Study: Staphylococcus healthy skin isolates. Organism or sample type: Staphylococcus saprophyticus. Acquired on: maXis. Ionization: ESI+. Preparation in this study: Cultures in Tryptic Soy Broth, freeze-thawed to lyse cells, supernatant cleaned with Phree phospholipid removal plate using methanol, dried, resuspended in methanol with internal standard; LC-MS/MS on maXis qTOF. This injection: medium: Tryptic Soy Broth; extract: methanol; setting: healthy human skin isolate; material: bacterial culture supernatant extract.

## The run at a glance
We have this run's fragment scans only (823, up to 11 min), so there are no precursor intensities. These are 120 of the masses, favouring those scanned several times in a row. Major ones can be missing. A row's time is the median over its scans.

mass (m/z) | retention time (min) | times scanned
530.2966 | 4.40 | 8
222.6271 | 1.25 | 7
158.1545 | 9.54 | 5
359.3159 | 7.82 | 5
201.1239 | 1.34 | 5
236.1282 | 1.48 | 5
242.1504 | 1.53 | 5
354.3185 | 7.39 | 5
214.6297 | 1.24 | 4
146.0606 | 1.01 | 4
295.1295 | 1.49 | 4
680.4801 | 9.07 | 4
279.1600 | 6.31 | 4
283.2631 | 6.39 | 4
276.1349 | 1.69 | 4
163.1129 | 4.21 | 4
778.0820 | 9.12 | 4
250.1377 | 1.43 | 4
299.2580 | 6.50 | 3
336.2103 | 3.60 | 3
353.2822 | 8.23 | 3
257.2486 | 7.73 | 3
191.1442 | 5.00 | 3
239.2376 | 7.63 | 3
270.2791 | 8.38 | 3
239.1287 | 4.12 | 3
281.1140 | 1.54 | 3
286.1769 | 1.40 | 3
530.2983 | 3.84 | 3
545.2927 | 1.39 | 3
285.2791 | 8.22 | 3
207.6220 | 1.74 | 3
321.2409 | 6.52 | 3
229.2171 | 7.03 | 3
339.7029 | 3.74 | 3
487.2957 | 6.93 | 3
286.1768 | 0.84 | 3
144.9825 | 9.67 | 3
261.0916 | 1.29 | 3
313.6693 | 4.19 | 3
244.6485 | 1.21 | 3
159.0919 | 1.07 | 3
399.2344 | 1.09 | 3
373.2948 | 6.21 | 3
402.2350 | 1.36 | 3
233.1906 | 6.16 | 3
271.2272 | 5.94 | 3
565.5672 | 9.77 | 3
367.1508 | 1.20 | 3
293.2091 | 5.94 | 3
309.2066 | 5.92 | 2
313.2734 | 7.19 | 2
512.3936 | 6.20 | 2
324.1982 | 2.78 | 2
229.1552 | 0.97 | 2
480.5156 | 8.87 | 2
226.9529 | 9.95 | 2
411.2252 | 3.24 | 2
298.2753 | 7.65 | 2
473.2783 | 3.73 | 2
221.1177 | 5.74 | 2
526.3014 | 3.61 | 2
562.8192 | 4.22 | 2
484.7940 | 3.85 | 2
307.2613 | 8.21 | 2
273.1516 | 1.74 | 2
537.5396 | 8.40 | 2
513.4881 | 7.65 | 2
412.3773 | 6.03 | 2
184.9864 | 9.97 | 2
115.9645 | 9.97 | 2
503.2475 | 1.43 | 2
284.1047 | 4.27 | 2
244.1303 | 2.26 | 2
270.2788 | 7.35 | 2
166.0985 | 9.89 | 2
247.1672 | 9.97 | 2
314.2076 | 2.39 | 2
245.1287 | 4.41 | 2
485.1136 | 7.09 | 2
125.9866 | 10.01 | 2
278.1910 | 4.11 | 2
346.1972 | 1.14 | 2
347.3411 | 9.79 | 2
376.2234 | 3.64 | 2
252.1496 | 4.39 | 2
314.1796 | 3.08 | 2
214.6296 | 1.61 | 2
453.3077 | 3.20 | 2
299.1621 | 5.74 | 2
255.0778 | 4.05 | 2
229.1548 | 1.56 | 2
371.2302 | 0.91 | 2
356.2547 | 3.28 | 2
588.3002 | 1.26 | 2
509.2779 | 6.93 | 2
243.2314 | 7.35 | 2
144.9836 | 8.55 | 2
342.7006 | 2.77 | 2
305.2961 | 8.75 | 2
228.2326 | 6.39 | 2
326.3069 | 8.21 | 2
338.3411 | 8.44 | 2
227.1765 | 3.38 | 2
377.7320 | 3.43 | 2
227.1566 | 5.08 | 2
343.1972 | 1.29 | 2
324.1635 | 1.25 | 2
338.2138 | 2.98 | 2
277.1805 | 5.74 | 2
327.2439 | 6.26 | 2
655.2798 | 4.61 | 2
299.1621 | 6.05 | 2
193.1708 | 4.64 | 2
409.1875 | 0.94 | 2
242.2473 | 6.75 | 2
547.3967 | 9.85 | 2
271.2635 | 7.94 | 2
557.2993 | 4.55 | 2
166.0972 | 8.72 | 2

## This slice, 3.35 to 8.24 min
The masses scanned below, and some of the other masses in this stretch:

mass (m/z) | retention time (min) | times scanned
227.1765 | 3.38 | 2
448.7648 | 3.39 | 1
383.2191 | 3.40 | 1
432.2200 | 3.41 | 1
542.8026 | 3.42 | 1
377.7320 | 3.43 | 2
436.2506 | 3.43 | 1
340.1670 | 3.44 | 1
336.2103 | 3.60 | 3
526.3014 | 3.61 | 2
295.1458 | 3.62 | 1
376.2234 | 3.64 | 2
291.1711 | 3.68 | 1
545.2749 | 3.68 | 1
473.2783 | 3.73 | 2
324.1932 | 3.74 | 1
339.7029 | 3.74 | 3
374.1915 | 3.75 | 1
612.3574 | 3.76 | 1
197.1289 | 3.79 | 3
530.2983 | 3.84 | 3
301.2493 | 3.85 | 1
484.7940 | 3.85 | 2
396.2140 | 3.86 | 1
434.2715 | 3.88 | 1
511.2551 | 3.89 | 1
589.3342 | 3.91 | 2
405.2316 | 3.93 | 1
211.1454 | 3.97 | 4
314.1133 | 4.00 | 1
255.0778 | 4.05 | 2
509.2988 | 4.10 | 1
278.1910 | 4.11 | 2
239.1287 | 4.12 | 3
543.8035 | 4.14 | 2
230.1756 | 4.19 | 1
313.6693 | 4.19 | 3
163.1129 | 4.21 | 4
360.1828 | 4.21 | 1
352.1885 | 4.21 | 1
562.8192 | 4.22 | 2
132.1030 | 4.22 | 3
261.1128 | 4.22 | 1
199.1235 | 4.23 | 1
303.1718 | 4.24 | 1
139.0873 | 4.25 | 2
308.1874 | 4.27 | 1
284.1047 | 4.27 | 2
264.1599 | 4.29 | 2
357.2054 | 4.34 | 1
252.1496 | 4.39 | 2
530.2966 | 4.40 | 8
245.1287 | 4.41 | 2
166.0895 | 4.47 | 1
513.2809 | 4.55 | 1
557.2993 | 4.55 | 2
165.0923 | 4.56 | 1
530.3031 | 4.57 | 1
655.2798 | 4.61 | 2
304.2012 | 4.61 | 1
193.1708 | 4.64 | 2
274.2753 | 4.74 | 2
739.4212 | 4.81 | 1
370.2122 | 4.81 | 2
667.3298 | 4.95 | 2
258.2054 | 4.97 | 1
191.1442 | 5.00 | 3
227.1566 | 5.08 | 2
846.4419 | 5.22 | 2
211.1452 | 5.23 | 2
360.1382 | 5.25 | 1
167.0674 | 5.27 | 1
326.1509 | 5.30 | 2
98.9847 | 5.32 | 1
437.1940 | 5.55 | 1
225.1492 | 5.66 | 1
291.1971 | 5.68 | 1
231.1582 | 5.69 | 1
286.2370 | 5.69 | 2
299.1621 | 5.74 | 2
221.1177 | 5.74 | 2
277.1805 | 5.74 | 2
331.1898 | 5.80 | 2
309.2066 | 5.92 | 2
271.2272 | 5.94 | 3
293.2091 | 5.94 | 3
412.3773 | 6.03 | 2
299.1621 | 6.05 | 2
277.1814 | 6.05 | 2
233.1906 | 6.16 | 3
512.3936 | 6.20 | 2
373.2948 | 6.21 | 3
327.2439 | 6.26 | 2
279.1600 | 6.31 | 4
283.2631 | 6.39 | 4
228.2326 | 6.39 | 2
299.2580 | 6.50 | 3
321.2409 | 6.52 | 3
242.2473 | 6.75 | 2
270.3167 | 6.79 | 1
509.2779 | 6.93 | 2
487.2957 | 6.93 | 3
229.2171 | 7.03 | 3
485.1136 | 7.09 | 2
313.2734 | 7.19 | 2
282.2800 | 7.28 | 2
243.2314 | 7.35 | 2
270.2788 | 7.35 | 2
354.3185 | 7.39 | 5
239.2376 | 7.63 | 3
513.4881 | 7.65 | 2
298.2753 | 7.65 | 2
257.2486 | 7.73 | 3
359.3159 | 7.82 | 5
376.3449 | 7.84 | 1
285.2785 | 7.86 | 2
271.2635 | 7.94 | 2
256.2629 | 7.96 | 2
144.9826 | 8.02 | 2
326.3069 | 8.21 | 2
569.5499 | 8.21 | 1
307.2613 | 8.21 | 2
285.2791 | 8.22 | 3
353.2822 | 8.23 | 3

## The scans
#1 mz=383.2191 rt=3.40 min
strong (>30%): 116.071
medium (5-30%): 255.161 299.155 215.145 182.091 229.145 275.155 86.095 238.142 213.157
By mass alone: 116.071 C5H10NO2+, 86.095 C5H12N+. Formula: undetermined. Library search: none.

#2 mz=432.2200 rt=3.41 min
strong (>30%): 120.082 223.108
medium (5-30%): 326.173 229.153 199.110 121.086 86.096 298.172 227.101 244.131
By mass alone: 86.096 C5H12N+. Formula: undetermined. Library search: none.

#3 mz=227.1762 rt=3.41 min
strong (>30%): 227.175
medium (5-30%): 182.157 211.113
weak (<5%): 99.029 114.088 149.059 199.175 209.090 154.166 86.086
Composition C12H23N2O2+; not identified further. This scan alone may not settle the call.

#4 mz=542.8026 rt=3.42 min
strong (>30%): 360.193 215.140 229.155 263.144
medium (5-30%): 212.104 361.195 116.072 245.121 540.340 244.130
By mass alone: 116.072 C5H10NO2+. Formula: undetermined. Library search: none.

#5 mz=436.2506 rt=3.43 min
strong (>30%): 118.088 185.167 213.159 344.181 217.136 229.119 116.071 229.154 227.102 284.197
By mass alone: 118.088 C5H12NO2+, 116.071 C5H10NO2+. Formula: undetermined. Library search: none.

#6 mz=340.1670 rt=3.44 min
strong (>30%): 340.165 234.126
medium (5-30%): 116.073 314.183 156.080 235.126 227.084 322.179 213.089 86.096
By mass alone: 86.096 C5H12N+. Formula: undetermined. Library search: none.

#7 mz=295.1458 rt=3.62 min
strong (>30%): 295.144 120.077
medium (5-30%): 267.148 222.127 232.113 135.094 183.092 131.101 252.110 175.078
Tentative composition C18H19N2O2+. This scan alone may not settle the call.

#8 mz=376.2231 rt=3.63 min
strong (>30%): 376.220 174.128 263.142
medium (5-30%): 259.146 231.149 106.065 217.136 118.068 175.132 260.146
Tentative composition C20H30N3O4+. Confidence 0.88. Likely class: Carboxylic acids and derivatives.
Annotated peaks:
  106.065: C7H8N+
  174.128: C12H16N+
  231.149: C14H19N2O+
  259.146: C15H19N2O2+
  260.146: C19H18N+
  263.142: C19H19O+
  376.220: C20H30N3O4+ precursor

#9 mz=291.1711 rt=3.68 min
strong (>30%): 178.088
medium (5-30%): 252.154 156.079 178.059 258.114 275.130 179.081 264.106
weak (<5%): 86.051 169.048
Tentative composition C16H23N2O3+. This scan alone may not settle the call. Much of the strong signal is not assigned to this ion.

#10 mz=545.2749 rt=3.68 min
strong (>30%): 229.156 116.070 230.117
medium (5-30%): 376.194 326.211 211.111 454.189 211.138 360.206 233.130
By mass alone: 116.070 C5H10NO2+. Formula: undetermined. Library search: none.

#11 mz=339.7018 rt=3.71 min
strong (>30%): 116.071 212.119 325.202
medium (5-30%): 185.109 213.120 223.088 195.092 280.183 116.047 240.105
By mass alone: 116.071 C5H10NO2+. Formula: undetermined. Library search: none.

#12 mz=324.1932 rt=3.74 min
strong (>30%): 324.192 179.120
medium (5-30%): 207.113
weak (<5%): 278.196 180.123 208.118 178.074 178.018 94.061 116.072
Likely formula C16H25N3O4 ([M+H]+, ion C16H26N3O4+). Confidence 0.72.
Annotated peaks:
  179.120: C10H15N2O+
  207.113: C11H15N2O2+
  324.192: C16H26N3O4+ precursor

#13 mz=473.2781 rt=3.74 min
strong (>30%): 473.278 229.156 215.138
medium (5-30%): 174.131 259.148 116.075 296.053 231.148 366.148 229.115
Tentative composition C25H37N4O5+. This scan alone may not settle the call. Confidence 0.76.
Annotated peaks:
  215.138: C10H19N2O3+
  229.115: C10H17N2O4+
  229.156: C11H21N2O3+
  231.148: C14H19N2O+
  259.148: C20H19+
  473.278: C25H37N4O5+ precursor

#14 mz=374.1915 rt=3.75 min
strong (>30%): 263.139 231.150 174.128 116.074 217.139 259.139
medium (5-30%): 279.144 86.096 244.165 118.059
By mass alone: 86.096 C5H12N+. Commonly read as 86.096 (leucine or isoleucine immonium), though other structures fit. Formula: undetermined. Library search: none.

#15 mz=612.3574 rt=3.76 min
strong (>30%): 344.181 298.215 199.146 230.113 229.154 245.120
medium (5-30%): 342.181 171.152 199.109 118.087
By mass alone: 118.087 C5H12NO2+. Formula: undetermined. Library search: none.

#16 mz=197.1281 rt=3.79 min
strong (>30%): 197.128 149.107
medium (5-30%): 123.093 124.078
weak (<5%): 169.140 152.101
Likely formula C10H16N2O2 ([M+H]+, ion C10H17N2O2+). Confidence 0.89.
Ranked candidates for C10H16N2O2 [M+H]+:
  Cc1cnc(C)c(CC(C)(O)CO)n1 (in silico) 0.07
  CON=C(C)C1CC=C(C=NO)CC1 0.03
  none of these 0.90
Annotated peaks:
  123.093: C7H11N2+ (loss of C3H6O2)
  149.107: C9H13N2+ (loss of CH4O2)
  197.128: C10H17N2O2+ precursor

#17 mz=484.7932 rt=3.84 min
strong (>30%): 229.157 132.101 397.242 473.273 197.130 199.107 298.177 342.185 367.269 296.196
Formula: undetermined. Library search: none.

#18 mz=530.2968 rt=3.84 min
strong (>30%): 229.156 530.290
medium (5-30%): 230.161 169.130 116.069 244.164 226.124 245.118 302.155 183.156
By mass alone: 116.069 C5H10NO2+. Formula: undetermined. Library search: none.

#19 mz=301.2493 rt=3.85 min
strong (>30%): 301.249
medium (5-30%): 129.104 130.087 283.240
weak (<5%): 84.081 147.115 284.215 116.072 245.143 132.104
Tentative composition C16H33N2O3+. Confidence 0.83.
Annotated peaks:
  84.081: C5H10N+
  116.072: C5H10NO2+
  130.087: C6H12NO2+
  147.115: C11H15+
  283.240: C16H31N2O2+ (loss of H2O)
  301.249: C16H33N2O3+ precursor

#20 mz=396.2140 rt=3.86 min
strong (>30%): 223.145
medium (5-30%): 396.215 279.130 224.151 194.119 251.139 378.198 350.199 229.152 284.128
Likely formula C19H29N3O6 ([M+H]+, ion C19H30N3O6+). This scan alone may not settle the call. Confidence 0.81.
Annotated peaks:
  194.119: C11H16NO2+
  223.145: C12H19N2O2+
  229.152: C11H21N2O3+
  251.139: C13H19N2O3+
  279.130: C14H19N2O4+
  284.128: C17H18NO3+
  378.198: C19H28N3O5+ (loss of H2O)
  396.215: C19H30N3O6+ precursor

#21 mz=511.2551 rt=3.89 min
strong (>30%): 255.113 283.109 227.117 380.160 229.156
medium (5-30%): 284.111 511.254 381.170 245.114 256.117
Tentative composition C27H35N4O6+. Confidence 0.64.
Annotated peaks:
  227.117: C14H15N2O+
  229.156: C11H21N2O3+
  255.113: C15H15N2O2+
  283.109: C16H15N2O3+
  511.254: C27H35N4O6+ precursor

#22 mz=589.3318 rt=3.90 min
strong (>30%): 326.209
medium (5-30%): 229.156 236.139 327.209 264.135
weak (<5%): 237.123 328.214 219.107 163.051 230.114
Likely formula C29H44N6O7 ([M+H]+, ion C29H45N6O7+). Confidence 0.84.
Annotated peaks:
  236.139: C12H18N3O2+
  237.123: C12H17N2O3+

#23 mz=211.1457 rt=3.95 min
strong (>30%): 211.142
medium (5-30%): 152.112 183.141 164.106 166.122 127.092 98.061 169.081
Composition C11H19N2O2+; not identified further. This scan alone may not settle the call.

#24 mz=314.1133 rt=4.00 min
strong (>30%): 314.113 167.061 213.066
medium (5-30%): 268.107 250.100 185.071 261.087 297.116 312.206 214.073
Tentative composition C16H16N3O4+. Confidence 0.57.
Annotated peaks:
  167.061: C11H7N2+
  185.071: C11H9N2O+
  213.066: C12H9N2O2+
  261.087: C13H13N2O4+ (loss of C3H3N)
  268.107: C15H14N3O2+ (loss of CH2O2)
  314.113: C16H16N3O4+ precursor

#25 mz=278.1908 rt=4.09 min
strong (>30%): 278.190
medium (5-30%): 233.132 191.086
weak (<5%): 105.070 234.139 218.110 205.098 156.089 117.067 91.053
Composition C20H24N+; not identified further. This scan alone may not settle the call. Confidence 0.98.
Annotated peaks:
  91.053: C7H7+
  105.070: C8H9+
  191.086: C15H11+ (loss of C5H13N)
  233.132: C18H17+ (loss of C2H7N)
  278.190: C20H24N+ precursor

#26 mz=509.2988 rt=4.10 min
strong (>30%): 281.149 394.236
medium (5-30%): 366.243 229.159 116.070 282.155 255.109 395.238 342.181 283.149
By mass alone: 116.070 C5H10NO2+. Formula candidates: C30H41N2O5+, score 0.08. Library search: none.

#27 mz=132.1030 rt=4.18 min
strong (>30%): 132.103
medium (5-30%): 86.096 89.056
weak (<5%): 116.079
Tentative composition C6H14NO2+. Confidence 0.54.
Ranked candidates for C6H13NO2 [M+H]+:
  Isoleucine, CCC(C)C(N)C(=O)O 0.21
  none of these 0.79
Annotated peaks:
  86.096: C5H12N+ (loss of CH2O2)
  132.103: C6H14NO2+ precursor

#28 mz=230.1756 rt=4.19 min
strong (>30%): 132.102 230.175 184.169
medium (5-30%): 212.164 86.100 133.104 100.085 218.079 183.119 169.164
Likely formula C12H23NO3 ([M+H]+, ion C12H24NO3+). Confidence 0.92. Likely class: Carboxylic acids and derivatives. This scan alone may not settle the call.
Annotated peaks:
  132.102: C6H14NO2+ (loss of C6H10O)
  184.169: C11H22NO+ (loss of CH2O2)
  212.164: C12H22NO2+ (loss of H2O)
  230.175: C12H24NO3+ precursor

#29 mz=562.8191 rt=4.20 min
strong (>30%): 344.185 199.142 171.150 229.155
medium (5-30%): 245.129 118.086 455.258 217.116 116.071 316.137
By mass alone: 118.086 C5H12NO2+, 116.071 C5H10NO2+. Formula: undetermined. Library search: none.

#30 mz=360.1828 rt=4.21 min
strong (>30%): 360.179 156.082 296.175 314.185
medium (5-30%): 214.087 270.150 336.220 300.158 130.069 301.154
Likely formula C20H25NO5 ([M+H]+, ion C20H26NO5+). This scan alone may not settle the call. Confidence 0.73.
Annotated peaks:
  156.082: C11H10N+
  214.087: C13H12NO2+
  270.150: C17H20NO2+ (loss of C3H6O3)
  300.158: C18H22NO3+ (loss of C2H4O2)
  360.179: C20H26NO5+ precursor

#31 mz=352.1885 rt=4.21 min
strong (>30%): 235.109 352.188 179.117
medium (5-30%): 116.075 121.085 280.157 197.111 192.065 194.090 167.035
Composition C20H27NNaO3+; not identified further. Another ion of the same compound would help confirm this.

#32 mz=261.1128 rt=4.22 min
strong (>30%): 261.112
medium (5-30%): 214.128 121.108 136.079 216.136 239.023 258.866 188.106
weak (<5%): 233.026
Tentative composition C15H17O4+. This scan alone may not settle the call.

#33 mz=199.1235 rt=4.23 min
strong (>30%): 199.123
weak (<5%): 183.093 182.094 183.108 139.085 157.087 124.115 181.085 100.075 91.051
Tentative composition C13H15N2+. This scan alone may not settle the call.

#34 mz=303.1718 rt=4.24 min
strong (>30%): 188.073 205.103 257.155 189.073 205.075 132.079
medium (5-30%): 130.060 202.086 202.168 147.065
Composition C17H23N2O3+; not identified further. This scan alone may not settle the call.

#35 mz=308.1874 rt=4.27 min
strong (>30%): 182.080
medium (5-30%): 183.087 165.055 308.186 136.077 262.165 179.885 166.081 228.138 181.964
Likely formula C17H25NO4 ([M+H]+, ion C17H26NO4+). Confidence 0.72.
Ranked candidates for C17H25NO4 [M+H]+:
  Tyr-C8:0, CCCCCCCC(=O)NC(Cc1ccc(O)cc1)C(=O)O 0.18
  none of these 0.82
Annotated peaks:
  165.055: C9H9O3+
  182.080: C9H12NO3+
  228.138: C15H18NO+
  308.186: C17H26NO4+ precursor

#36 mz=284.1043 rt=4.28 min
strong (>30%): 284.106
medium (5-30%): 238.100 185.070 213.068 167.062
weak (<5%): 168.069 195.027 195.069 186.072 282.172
Tentative composition C15H14N3O3+. This scan alone may not settle the call.

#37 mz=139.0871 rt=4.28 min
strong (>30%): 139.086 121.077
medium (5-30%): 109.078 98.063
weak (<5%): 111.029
Tentative composition C7H11N2O+. Confidence 0.62.
Ranked candidates for C7H10N2O [M+H]+:
  2-methyl-3,5,7,7a-tetrahydrofuro[3,4-d]pyrimidine, CC1=NC2COCC2=CN1 0.37
  none of these 0.63
Annotated peaks:
  121.077: C7H9N2+ (loss of H2O)
  139.086: C7H11N2O+ precursor

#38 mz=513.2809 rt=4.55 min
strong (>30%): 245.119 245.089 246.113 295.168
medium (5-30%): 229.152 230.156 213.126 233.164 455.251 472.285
Formula: undetermined. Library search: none.

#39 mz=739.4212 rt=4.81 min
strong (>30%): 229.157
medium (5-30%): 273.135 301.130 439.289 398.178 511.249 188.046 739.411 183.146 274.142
Tentative composition C37H55N8O8+. This scan alone may not settle the call. Confidence 0.69.
Annotated peaks:
  188.046: C9H6N3O2+
  739.411: C37H55N8O8+ precursor

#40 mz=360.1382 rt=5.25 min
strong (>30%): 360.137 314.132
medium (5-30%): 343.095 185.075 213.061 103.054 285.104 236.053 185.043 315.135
Mass differences fit CH2O2 to 314.132, C2H5NO2 to 285.104. Formula candidates: C18H22N3O3S+, score 0.72. Top candidate: [M+H]+ of C18H21N3O3S. Assuming C18H22N3O3S+: fragment formulas: 314.132 C17H20N3OS+, 285.104 C16H17N2OS+, 236.053 C15H10NS+, 185.075 C8H13N2OS+, 185.043 C12H9S+, 103.054 C8H7+. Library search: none.

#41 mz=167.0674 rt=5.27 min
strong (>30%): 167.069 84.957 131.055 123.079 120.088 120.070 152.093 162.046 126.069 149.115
Mass differences fit CO2 to 123.079. Formula: undetermined. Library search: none.

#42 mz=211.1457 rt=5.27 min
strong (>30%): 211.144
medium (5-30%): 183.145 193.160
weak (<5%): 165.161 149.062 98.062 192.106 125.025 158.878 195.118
Tentative composition C11H19N2O2+. This scan alone may not settle the call.

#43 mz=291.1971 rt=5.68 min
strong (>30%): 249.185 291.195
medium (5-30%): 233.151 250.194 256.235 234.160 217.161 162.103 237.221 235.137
Composition C18H27O3+; not identified further. Confidence 1.00.
Ranked candidates:
  COC(=O)CC(O)c1cc(C(C)(C)C)c(O)c(C(C)(C)C)c1 as [M+H-H2O]+ 0.08
  1-(3,5-ditert-butyl-4-hydroxyphenyl)butane-1,3-dione, CC(=O)CC(=O)c1cc(C(C)(C)C)c(O)c(C(C)(C)C)c1 as [M+H]+ 0.05
  none of these 0.87
Annotated peaks:
  217.161: C15H21O+ (loss of C3H6O2)
  233.151: C15H21O2+ (loss of C3H6O)
  249.185: C16H25O2+ (loss of C2H2O)
  291.195: C18H27O3+ precursor

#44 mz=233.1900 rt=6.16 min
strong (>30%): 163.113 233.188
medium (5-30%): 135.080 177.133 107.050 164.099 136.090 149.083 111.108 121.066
Composition C16H25O+; not identified further. Confidence 1.00.
Annotated peaks:
  107.050: C7H7O+
  121.066: C8H9O+
  135.080: C9H11O+ (loss of C7H14)
  163.113: C11H15O+ (loss of C5H10)
  233.188: C16H25O+ precursor

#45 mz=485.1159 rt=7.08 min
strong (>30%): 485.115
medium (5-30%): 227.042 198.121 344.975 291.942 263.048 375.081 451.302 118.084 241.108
Tentative composition C23H21F3N2NaO3S+. Another ion of the same compound would help confirm this. Confidence 0.57.

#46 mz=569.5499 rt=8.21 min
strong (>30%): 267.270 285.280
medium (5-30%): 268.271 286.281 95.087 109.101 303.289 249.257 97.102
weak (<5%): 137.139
Composition C36H73O4+; not identified further. Confidence 1.00.
Annotated peaks:
  95.087: C7H11+
  97.102: C7H13+
  109.101: C8H13+
  249.257: C18H33+
  267.270: C18H35O+
  285.280: C18H37O2+
  303.289: C18H39O3+

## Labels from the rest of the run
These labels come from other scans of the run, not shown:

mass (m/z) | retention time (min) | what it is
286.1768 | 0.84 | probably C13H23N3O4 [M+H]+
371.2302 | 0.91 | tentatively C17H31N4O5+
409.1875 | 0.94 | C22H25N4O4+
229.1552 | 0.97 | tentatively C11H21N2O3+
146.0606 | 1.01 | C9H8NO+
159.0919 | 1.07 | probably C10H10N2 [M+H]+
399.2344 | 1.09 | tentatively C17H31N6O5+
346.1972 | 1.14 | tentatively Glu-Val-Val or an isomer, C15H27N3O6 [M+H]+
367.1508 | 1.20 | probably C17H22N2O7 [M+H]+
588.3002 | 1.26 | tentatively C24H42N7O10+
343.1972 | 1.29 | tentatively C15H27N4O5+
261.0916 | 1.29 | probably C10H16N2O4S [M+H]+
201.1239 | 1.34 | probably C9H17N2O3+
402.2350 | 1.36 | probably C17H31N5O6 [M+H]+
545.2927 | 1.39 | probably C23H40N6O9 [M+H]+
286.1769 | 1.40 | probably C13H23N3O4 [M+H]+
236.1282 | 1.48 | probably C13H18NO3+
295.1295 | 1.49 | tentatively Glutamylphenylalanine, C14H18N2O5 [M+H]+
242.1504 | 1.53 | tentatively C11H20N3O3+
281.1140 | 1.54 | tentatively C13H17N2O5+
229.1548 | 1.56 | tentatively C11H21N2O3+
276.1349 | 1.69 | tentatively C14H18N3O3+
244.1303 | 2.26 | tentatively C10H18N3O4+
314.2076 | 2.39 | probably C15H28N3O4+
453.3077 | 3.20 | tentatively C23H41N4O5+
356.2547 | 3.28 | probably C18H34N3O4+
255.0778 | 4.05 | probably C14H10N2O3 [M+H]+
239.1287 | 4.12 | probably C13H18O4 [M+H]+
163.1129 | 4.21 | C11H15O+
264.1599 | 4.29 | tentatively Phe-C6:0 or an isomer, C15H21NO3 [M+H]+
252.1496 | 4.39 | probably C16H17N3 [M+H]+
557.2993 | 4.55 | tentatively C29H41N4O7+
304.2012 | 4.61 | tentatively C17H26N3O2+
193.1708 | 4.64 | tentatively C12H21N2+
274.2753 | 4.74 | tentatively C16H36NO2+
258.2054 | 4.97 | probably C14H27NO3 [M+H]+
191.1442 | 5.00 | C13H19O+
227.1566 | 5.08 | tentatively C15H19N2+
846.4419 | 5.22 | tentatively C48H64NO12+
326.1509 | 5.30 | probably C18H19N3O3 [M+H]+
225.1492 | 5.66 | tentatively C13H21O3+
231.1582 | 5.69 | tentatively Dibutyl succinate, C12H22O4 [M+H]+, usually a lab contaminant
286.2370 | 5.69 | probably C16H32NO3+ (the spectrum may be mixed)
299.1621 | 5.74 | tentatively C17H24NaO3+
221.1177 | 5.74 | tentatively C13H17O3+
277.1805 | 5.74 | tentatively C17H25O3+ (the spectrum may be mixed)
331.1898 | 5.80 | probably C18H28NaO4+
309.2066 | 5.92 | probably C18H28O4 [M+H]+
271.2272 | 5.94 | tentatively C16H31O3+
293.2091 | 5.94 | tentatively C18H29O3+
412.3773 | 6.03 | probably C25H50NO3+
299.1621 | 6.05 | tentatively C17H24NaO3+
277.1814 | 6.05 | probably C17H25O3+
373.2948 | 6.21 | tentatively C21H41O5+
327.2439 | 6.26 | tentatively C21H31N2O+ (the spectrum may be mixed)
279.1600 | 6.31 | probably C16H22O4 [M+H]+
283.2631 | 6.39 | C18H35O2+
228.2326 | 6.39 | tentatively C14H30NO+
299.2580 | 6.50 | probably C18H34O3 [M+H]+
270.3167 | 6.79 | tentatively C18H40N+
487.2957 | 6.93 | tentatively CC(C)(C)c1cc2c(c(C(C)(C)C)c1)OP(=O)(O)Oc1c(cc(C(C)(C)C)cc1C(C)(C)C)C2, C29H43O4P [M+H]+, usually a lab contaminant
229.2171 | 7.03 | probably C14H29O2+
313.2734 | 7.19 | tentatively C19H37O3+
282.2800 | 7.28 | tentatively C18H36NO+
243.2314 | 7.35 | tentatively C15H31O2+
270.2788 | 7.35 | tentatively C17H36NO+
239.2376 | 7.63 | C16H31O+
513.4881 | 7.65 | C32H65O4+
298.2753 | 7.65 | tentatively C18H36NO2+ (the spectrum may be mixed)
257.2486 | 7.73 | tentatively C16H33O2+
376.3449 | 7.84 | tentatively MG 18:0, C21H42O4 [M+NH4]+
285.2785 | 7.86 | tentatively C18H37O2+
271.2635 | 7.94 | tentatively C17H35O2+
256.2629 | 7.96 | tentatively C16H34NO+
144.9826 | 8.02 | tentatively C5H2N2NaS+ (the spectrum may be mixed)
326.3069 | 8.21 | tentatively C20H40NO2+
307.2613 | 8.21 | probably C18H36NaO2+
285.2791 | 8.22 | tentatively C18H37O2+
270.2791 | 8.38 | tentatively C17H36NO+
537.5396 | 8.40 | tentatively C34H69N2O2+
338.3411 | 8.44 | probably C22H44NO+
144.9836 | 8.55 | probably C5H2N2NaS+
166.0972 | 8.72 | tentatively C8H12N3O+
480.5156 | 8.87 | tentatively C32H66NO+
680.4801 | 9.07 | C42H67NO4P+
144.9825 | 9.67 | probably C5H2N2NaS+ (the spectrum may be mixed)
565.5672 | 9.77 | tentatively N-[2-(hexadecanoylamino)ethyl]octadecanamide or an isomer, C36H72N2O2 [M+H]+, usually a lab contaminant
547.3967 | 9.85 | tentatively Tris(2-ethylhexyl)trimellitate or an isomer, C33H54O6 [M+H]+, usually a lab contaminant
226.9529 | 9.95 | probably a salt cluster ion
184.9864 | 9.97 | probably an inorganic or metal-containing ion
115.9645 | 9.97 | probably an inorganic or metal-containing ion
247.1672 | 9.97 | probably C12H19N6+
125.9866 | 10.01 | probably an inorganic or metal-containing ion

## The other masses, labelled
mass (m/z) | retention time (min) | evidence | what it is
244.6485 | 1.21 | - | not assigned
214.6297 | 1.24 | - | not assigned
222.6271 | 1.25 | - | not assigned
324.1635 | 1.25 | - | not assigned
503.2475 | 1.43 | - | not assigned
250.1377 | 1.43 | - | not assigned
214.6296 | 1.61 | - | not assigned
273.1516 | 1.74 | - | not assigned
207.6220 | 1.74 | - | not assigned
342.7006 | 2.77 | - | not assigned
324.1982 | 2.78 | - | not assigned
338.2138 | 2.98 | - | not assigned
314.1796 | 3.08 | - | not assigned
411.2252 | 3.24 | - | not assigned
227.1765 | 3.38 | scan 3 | probably C12H23N2O2+
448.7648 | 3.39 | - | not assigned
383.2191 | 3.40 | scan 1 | not assigned
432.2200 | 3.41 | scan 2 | not assigned
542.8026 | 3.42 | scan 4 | not assigned
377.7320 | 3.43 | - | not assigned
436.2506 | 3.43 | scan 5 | not assigned
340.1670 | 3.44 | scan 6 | not assigned
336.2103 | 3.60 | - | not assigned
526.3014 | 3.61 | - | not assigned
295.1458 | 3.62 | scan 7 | tentatively C18H19N2O2+
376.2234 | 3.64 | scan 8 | tentatively C20H30N3O4+
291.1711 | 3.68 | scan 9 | tentatively C16H23N2O3+ (the spectrum may be mixed)
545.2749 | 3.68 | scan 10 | not assigned
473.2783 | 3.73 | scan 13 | tentatively C25H37N4O5+
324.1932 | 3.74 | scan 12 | probably C16H25N3O4 [M+H]+
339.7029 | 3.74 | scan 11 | not assigned
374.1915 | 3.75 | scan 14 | not assigned
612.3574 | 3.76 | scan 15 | not assigned
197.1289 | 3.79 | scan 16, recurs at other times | probably C10H16N2O2 [M+H]+ (perhaps background, or a peak's tail)
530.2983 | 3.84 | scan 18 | not assigned
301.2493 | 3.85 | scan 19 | tentatively C16H33N2O3+
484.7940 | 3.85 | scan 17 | not assigned
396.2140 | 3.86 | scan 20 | probably C19H29N3O6 [M+H]+
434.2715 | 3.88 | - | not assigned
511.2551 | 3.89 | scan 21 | tentatively C27H35N4O6+
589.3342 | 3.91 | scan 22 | probably C29H44N6O7 [M+H]+
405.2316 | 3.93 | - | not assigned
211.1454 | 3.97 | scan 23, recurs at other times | probably C11H19N2O2+ (perhaps background, or a peak's tail)
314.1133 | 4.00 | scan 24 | tentatively C16H16N3O4+
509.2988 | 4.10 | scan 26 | not assigned
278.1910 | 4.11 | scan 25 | probably C20H24N+
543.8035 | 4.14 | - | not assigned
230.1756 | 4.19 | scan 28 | probably C12H23NO3 [M+H]+
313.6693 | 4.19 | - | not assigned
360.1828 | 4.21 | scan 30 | probably C20H25NO5 [M+H]+
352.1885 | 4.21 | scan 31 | probably C20H27NNaO3+
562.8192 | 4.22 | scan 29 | not assigned
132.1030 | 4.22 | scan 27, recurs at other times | tentatively C6H14NO2+ (perhaps background, or a peak's tail)
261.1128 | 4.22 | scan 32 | tentatively C15H17O4+
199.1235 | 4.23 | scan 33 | tentatively C13H15N2+
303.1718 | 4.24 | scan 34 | probably C17H23N2O3+
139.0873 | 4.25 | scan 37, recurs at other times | tentatively C7H11N2O+ (perhaps background, or a peak's tail)
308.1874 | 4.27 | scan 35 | probably C17H25NO4 [M+H]+
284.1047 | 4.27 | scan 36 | tentatively C15H14N3O3+
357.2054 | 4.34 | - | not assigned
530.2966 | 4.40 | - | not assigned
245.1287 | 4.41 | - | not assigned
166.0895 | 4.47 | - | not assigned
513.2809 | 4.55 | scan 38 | not assigned
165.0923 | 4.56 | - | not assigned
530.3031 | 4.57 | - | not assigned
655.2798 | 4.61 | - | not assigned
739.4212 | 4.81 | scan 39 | tentatively C37H55N8O8+
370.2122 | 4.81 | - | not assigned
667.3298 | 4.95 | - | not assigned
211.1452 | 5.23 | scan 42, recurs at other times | tentatively C11H19N2O2+ (perhaps background, or a peak's tail)
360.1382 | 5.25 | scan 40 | not assigned
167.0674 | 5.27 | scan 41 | not assigned
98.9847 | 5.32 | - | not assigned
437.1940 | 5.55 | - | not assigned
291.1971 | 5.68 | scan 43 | C18H27O3+
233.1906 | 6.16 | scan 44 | C16H25O+
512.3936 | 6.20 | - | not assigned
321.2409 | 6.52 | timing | probably [M+Na]+ of the molecule that gives 299.2580 (C18H34O3)
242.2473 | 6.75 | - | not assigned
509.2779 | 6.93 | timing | probably [M+Na]+ of the molecule that gives 487.2957 (C29H43O4P), usually a lab contaminant
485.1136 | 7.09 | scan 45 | tentatively C23H21F3N2NaO3S+
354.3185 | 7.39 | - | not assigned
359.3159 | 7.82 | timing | probably [M+H]+ of the molecule that gives 376.3449 (tentatively MG 18:0)
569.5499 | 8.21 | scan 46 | C36H73O4+
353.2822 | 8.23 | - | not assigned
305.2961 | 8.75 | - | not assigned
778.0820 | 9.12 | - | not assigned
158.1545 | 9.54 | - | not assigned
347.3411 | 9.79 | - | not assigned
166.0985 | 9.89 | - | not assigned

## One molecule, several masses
- At 6.50 min, 2 masses probably come from one molecule, C18H34O3: 299.2580 [M+H]+ and 321.2409 [M+Na]+.
- At 6.93 min, 2 masses probably come from one molecule, tentatively CC(C)(C)c1cc2c(c(C(C)(C)C)c1)OP(=O)(O)Oc1c(cc(C(C)(C)C)cc1C(C)(C)C)C2 (C29H43O4P), usually a lab contaminant: 487.2957 [M+H]+ and 509.2779 [M+Na]+.
- At 7.84 min, 2 masses probably come from one molecule, tentatively MG 18:0 (C21H42O4): 376.3449 [M+NH4]+ and 359.3159 [M+H]+.